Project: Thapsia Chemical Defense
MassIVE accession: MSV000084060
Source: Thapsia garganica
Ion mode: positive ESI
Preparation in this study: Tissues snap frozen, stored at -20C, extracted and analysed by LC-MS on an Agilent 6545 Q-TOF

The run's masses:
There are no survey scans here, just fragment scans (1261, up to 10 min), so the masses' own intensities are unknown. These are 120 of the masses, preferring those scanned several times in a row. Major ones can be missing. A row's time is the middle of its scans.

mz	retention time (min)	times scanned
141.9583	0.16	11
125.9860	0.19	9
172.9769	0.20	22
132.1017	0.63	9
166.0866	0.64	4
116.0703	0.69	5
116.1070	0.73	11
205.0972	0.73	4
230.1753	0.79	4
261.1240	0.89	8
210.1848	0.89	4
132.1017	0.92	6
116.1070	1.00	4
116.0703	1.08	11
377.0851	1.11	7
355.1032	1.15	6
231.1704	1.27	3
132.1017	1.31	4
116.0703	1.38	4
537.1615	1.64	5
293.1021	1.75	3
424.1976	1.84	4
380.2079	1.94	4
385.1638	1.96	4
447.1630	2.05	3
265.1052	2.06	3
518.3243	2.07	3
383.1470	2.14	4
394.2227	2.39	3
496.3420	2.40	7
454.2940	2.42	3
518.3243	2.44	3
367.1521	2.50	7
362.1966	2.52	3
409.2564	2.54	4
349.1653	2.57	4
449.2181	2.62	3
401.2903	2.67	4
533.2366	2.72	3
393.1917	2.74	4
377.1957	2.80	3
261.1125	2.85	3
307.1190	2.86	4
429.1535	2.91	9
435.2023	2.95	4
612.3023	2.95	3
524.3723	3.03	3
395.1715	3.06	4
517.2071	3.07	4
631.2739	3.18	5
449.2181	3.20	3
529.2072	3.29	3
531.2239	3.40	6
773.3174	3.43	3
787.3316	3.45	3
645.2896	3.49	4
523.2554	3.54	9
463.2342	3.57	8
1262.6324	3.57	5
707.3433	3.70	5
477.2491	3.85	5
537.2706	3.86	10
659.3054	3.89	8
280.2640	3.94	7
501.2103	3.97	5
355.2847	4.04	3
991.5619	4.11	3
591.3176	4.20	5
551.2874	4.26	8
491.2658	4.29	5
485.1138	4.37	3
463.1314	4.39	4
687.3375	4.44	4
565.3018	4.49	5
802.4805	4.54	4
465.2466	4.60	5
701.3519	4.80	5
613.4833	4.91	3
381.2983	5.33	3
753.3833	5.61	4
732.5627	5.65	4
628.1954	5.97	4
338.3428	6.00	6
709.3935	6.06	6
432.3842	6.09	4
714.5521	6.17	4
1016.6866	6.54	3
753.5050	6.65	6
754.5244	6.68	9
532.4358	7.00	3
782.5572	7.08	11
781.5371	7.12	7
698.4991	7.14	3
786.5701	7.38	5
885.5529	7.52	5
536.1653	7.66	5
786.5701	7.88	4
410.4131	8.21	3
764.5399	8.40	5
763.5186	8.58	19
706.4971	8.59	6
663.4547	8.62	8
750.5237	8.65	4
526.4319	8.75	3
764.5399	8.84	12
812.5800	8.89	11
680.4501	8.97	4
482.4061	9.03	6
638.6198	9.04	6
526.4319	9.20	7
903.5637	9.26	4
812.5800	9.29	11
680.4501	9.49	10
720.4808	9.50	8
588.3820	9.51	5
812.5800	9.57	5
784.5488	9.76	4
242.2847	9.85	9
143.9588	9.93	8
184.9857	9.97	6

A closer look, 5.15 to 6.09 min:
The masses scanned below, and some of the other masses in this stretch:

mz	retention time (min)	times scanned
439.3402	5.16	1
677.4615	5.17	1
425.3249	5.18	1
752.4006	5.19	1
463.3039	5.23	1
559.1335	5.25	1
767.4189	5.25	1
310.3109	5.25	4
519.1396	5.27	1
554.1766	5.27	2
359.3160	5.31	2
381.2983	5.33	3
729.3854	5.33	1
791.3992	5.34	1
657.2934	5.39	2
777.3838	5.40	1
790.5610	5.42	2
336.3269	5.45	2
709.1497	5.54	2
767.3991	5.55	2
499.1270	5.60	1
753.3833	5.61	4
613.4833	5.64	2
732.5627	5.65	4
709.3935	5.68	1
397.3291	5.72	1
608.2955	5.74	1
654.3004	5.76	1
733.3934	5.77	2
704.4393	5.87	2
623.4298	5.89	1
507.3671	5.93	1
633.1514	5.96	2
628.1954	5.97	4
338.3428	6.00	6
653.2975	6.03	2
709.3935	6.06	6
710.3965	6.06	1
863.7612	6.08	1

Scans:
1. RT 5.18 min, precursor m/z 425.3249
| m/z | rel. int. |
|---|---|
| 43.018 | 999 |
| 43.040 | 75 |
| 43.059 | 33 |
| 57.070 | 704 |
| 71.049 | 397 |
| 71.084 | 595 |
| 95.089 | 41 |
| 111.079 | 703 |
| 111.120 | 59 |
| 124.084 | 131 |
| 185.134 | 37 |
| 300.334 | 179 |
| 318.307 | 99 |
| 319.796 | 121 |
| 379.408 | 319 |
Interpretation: Tentative formulas, best first: C25H45O5+ 0.49. Low-mass fragments fit 71.084 C5H11+, 57.070 C4H9+, 43.018 C2H3O+.

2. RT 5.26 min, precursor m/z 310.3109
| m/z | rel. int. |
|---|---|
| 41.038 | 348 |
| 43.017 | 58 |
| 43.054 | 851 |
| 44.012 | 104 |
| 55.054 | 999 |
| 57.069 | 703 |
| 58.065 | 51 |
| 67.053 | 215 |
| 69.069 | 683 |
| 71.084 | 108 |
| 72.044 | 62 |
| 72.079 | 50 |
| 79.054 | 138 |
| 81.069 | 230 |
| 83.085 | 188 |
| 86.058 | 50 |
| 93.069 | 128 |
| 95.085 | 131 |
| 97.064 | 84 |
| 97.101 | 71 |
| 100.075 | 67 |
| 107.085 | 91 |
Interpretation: Tentatively the lipid FA 20:1 amide (C20H39NO, [M+H]+).

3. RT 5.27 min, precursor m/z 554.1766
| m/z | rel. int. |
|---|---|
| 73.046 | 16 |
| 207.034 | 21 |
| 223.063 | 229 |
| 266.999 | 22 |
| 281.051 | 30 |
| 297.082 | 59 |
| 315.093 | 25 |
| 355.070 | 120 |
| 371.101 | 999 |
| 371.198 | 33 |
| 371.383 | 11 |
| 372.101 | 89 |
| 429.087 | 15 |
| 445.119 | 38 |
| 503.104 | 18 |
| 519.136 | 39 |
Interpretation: Reads as siloxane background ion.

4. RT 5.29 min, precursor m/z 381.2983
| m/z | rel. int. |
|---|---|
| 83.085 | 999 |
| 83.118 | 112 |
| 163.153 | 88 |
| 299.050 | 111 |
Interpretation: Probably MG 18:0, C21H42O4, as [M+Na]+. Another ion of the same compound would help confirm this.

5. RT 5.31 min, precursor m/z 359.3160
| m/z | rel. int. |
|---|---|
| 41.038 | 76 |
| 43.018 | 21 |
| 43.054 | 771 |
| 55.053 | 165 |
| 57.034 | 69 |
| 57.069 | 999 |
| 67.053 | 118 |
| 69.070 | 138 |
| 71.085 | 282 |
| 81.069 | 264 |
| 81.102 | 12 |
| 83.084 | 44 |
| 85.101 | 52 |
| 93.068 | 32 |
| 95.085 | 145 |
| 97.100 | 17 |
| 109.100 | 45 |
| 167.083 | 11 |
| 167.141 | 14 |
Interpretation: Comes out with scan 4, and together they fit one molecule, C21H42O4, as [M+Na]+ there and [M+H]+ here. So this ion is probably C21H43O4+.

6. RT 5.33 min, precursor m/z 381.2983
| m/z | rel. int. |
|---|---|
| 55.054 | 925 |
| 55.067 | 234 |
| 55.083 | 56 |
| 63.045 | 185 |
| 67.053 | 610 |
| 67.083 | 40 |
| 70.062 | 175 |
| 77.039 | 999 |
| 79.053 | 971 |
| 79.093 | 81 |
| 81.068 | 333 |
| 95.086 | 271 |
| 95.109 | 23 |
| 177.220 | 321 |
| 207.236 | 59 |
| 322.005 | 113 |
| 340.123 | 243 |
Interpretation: Probably MG 18:0, C21H42O4, as [M+Na]+. Another ion of the same compound would help confirm this.

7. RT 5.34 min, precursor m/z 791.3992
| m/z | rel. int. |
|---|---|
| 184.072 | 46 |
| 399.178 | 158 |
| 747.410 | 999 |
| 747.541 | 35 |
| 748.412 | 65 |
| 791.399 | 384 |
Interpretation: Best ion formula, uncertain: C43H60NaO12+. Likely class: Macrolides and analogues.
Possible structures for C43H60O12 [M+Na]+ (probability): 0.39 goniodomin A, C=C1CC(O)C2OC1C(=O)OC(C1(O)OCCC(C)C1C)C=CCC(O)C(O)C(=C)C1CCC(O1)C1C=CCC(O1)C1CCC(=C)C3(CC(C)C(=C)C2O3)O1; 0.61 something else

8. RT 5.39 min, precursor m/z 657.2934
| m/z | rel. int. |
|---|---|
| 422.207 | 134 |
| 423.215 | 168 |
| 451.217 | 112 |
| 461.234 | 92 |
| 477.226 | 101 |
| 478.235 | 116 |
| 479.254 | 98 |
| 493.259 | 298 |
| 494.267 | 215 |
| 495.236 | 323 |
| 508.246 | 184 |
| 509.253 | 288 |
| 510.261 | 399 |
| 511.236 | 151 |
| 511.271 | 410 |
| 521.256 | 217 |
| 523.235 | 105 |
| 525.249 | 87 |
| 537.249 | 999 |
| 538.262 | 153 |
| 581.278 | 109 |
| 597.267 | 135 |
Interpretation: Best ion formula, uncertain: C36H41N4O8+.

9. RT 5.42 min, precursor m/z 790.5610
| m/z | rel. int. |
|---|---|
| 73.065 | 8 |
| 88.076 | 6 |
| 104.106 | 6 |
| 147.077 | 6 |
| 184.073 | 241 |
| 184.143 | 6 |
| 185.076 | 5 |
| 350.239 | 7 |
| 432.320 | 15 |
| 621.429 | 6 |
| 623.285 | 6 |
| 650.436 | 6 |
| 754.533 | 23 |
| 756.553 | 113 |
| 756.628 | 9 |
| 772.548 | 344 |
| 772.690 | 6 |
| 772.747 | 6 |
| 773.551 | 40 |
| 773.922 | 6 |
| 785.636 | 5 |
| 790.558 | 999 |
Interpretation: Best ion formula, uncertain: C42H81NO10P+.

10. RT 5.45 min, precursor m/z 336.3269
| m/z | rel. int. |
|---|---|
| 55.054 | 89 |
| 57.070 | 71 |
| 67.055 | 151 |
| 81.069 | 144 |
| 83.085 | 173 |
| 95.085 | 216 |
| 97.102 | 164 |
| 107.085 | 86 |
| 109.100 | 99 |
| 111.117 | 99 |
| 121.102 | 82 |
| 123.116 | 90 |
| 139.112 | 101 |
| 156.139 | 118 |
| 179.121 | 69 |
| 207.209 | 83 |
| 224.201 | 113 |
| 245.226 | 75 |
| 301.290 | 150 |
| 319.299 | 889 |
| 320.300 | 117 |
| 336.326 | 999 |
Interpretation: Tentatively the lipid FA 22:2 amide (C22H41NO, [M+H]+).

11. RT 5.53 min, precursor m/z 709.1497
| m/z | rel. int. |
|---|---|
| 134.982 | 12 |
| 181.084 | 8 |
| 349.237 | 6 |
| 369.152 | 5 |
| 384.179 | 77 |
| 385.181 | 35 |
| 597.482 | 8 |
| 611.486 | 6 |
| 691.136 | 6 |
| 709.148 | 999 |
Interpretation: Tentative formulas, best first: C29H35NaO17P+ 0.41.

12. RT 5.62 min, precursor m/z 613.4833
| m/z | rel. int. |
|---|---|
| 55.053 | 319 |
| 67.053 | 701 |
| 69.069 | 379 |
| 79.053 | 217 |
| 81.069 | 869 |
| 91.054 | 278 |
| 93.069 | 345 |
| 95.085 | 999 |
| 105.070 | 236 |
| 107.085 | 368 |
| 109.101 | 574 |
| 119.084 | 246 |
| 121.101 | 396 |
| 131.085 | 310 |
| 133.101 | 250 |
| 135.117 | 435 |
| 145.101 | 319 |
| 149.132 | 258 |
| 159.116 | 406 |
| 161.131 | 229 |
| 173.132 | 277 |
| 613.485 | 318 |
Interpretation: Ion formula C39H65O5+; adduct and structure open. Likely class: Glycerolipids.

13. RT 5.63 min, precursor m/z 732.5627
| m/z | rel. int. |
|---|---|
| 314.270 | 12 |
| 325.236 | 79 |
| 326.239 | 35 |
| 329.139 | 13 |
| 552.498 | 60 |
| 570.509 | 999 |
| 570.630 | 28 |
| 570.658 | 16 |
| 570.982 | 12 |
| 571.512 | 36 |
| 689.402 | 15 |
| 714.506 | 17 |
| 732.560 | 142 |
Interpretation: Lipid HexCer 34:1;O4 (C40H77NO10, [M+H]+); chains and positions are not fixed.

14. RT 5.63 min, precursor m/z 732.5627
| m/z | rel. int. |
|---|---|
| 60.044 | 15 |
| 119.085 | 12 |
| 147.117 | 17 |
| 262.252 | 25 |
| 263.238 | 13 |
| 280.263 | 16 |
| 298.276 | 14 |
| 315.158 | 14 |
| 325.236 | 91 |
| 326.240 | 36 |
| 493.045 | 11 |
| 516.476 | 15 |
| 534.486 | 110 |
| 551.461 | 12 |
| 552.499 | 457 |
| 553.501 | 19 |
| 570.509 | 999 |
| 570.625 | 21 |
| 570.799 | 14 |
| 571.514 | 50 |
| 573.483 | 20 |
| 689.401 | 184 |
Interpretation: Lipid HexCer 34:1;O4 (C40H77NO10, [M+H]+); chains and positions are not fixed.

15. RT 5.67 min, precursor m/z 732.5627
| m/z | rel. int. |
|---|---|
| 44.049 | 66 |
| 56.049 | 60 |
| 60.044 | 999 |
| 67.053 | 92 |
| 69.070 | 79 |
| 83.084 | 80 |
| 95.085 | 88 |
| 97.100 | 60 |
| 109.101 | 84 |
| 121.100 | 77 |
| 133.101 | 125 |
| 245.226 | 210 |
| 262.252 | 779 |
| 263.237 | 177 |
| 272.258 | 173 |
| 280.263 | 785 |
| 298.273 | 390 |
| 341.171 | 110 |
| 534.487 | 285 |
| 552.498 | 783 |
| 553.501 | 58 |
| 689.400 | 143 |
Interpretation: C40H78NO10+; most likely C40H77NO10 as [M+H]+. No structure assigned. Likely class: Sphingolipids.

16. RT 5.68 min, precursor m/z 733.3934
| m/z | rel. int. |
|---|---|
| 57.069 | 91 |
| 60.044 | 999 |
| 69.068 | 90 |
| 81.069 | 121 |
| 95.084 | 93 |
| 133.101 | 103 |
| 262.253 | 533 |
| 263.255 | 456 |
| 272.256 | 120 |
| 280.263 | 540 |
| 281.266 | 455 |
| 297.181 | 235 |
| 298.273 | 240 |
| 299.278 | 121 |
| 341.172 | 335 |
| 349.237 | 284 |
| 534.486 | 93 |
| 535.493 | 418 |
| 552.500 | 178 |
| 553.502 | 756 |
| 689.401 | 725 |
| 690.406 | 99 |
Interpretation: Neutral losses: CO2 to 689.401. Low-mass fragments fit 133.101 C10H13+, 60.044 C2H6NO+, 57.069 C4H9+.

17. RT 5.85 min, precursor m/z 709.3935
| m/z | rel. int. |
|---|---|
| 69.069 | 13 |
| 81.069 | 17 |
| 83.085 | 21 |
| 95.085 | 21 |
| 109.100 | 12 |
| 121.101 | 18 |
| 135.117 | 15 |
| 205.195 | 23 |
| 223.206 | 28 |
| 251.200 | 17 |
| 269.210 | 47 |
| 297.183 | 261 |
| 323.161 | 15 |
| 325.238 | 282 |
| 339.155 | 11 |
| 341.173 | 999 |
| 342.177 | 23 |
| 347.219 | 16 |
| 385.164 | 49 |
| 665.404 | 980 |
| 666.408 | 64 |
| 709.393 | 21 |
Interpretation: Tentative formulas, best first: C41H57O10+ 0.20. Neutral losses: CO2 to 665.404.

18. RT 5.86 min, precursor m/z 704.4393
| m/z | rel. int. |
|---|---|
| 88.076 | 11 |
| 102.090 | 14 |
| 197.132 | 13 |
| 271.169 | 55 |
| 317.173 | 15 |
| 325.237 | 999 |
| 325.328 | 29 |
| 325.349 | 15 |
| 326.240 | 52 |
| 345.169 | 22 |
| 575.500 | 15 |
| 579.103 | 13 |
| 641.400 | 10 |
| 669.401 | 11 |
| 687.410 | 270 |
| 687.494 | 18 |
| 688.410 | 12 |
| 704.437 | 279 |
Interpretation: Neutral losses: NH3 to 687.410.

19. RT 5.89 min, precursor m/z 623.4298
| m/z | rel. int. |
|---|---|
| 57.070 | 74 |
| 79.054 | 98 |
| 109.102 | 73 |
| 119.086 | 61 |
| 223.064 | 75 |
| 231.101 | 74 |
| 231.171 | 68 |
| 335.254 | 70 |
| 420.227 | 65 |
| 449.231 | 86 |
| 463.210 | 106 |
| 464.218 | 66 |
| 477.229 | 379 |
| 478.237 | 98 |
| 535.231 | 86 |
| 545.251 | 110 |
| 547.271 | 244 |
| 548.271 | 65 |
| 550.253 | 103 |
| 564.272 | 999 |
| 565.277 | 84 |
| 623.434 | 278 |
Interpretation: Low-mass fragments fit 119.086 C9H11+, 109.102 C8H13+, 79.054 C6H7+, 57.070 C4H9+.

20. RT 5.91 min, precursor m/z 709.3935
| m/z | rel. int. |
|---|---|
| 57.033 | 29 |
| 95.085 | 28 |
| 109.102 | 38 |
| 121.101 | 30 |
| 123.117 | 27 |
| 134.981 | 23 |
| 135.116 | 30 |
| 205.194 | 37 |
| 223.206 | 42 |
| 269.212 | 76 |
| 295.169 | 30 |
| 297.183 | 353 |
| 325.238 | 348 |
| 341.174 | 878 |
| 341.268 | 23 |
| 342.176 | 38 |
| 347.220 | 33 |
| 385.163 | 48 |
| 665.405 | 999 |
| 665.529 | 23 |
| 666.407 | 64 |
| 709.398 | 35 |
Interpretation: Tentative formulas, best first: C41H57O10+ 0.19. Neutral losses: CO2 to 665.405.

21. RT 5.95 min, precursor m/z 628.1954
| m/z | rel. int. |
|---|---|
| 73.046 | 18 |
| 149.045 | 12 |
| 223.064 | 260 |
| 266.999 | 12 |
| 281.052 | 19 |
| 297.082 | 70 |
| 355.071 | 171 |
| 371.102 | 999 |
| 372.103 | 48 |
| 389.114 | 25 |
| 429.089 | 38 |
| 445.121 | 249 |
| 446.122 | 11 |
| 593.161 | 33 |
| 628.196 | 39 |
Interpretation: Reads as siloxane background ion.

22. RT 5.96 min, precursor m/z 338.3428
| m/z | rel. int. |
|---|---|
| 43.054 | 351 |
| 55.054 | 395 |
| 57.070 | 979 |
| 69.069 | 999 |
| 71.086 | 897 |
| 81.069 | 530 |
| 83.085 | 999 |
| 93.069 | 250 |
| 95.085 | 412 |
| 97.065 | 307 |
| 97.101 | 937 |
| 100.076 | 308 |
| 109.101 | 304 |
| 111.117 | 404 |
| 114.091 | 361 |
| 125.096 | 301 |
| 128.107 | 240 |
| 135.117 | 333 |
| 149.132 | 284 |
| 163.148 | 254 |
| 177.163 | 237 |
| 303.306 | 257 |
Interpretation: C22H44NO+; most likely C22H43NO as [M+H]+. No structure assigned. Likely class: Fatty Acyls.

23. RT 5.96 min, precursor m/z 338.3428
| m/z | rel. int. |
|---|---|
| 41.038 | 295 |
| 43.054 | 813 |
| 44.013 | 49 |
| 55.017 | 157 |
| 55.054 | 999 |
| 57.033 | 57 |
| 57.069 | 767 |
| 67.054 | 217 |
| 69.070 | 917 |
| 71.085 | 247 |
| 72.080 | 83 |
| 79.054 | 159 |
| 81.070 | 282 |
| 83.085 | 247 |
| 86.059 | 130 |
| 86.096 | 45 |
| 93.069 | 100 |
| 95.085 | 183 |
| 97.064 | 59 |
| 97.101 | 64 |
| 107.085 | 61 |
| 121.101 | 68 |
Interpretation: Tentatively the lipid FA 22:1 amide (C22H43NO, [M+H]+).

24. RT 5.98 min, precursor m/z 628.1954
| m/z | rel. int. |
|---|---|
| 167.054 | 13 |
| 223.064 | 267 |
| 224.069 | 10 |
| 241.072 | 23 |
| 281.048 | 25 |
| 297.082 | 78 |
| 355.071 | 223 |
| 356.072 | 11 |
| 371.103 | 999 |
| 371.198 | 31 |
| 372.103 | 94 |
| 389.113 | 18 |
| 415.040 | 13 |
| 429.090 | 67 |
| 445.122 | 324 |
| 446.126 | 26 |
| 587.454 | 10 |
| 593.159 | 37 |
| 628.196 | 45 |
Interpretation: Reads as siloxane background ion.

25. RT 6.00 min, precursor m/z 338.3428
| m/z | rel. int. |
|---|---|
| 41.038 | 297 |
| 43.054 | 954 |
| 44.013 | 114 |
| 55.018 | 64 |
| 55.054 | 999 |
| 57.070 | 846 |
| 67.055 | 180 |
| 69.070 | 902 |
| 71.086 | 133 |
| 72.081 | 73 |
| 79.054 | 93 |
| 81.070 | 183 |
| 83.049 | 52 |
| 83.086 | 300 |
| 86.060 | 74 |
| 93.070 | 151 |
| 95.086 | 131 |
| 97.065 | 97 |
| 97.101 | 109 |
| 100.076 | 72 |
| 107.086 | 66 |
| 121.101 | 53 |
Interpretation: C22H43NO, [M+H]+: FA 22:1 amide or an isomer (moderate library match). Class: fatty acid amide.

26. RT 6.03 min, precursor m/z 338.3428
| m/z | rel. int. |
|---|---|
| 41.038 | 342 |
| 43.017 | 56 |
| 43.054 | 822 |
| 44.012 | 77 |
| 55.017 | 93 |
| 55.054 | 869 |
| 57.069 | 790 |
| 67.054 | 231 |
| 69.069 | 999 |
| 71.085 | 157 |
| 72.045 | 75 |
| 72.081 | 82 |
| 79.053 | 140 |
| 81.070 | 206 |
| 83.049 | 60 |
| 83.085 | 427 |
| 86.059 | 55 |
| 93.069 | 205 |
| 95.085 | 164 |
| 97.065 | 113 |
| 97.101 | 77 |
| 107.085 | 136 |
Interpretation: Level 3: C22H43NO | [M+H]+ | FA 22:1 amide or isomer. Class: fatty acid amide.

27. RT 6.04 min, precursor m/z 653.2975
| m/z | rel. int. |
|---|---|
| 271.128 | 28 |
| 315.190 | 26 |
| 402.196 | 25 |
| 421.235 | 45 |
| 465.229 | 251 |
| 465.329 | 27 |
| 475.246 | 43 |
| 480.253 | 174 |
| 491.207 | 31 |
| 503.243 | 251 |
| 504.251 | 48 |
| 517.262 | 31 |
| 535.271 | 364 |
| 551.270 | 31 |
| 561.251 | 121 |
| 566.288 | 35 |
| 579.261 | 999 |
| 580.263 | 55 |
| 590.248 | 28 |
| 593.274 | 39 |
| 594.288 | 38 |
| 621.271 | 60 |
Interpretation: C37H41N4O7+; most likely C37H40N4O7 as [M+H]+. No structure assigned. Likely class: Tetrapyrroles and derivatives.
Possible structures for C37H40N4O7 [M+H]+ (probability): 0.25 C=Cc1c(C)c2cc3nc(c4c5nc(cc6[nH]c(cc1[nH]2)c(C)c6CC)C(C)=C5C(=O)OC4(OC)C(=O)OC)C(CCC(=O)OC)C3C; 0.24 C=Cc1c2[nH]c(c1C)C=C1N=C(C(=C(O)C(=O)OC)C3=NC(=CC4=NC(=C2)C(C)=C4CC)C(C)=C3C(=O)OC)C(CCC(=O)OC)C1C; 0.03 CCC1=C(C=O)c2cc3[nH]c(cc4nc(c5c6[nH]c(cc1n2)c(C)c6C(=O)C5(OC)C(=O)OC)C(CCC(=O)OC)C4C)c(C)c3CC (in silico); 0.48 something else

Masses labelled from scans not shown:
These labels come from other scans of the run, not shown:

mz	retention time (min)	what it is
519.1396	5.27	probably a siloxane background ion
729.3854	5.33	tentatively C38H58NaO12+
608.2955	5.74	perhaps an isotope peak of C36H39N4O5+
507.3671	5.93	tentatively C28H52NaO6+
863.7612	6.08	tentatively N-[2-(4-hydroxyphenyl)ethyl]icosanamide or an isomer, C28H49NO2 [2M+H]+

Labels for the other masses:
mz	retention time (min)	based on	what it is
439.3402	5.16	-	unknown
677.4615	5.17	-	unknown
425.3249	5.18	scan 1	unknown
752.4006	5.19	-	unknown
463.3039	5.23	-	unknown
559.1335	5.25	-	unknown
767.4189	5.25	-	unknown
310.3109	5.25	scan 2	tentatively FA 20:1 amide, C20H39NO [M+H]+
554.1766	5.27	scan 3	probably a siloxane background ion
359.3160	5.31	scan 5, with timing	probably [M+H]+ of the molecule that gives 381.2983 (likely MG 18:0)
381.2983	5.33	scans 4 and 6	likely MG 18:0, C21H42O4 [M+Na]+
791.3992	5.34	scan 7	tentatively C43H60NaO12+
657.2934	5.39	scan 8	tentatively C36H41N4O8+
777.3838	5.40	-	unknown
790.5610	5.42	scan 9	tentatively C42H81NO10P+
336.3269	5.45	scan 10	tentatively FA 22:2 amide, C22H41NO [M+H]+, usually a lab contaminant
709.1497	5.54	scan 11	unknown
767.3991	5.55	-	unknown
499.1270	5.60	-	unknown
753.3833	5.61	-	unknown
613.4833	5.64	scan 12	C39H65O5+
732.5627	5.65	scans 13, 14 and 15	HexCer 34:1;O4, C40H77NO10 [M+H]+
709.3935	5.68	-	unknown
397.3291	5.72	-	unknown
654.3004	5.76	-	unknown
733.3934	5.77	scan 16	unknown
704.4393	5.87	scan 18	unknown
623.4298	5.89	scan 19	unknown
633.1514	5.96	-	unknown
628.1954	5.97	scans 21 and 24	probably a siloxane background ion
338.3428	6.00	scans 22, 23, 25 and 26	tentatively FA 22:1 amide, C22H43NO [M+H]+, usually a lab contaminant
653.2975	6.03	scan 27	probably C37H40N4O7 [M+H]+
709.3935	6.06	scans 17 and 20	unknown
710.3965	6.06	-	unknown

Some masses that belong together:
- At 5.33 min, 2 masses probably come from one molecule, likely MG 18:0 (C21H42O4): 381.2983 [M+Na]+ and 359.3160 [M+H]+.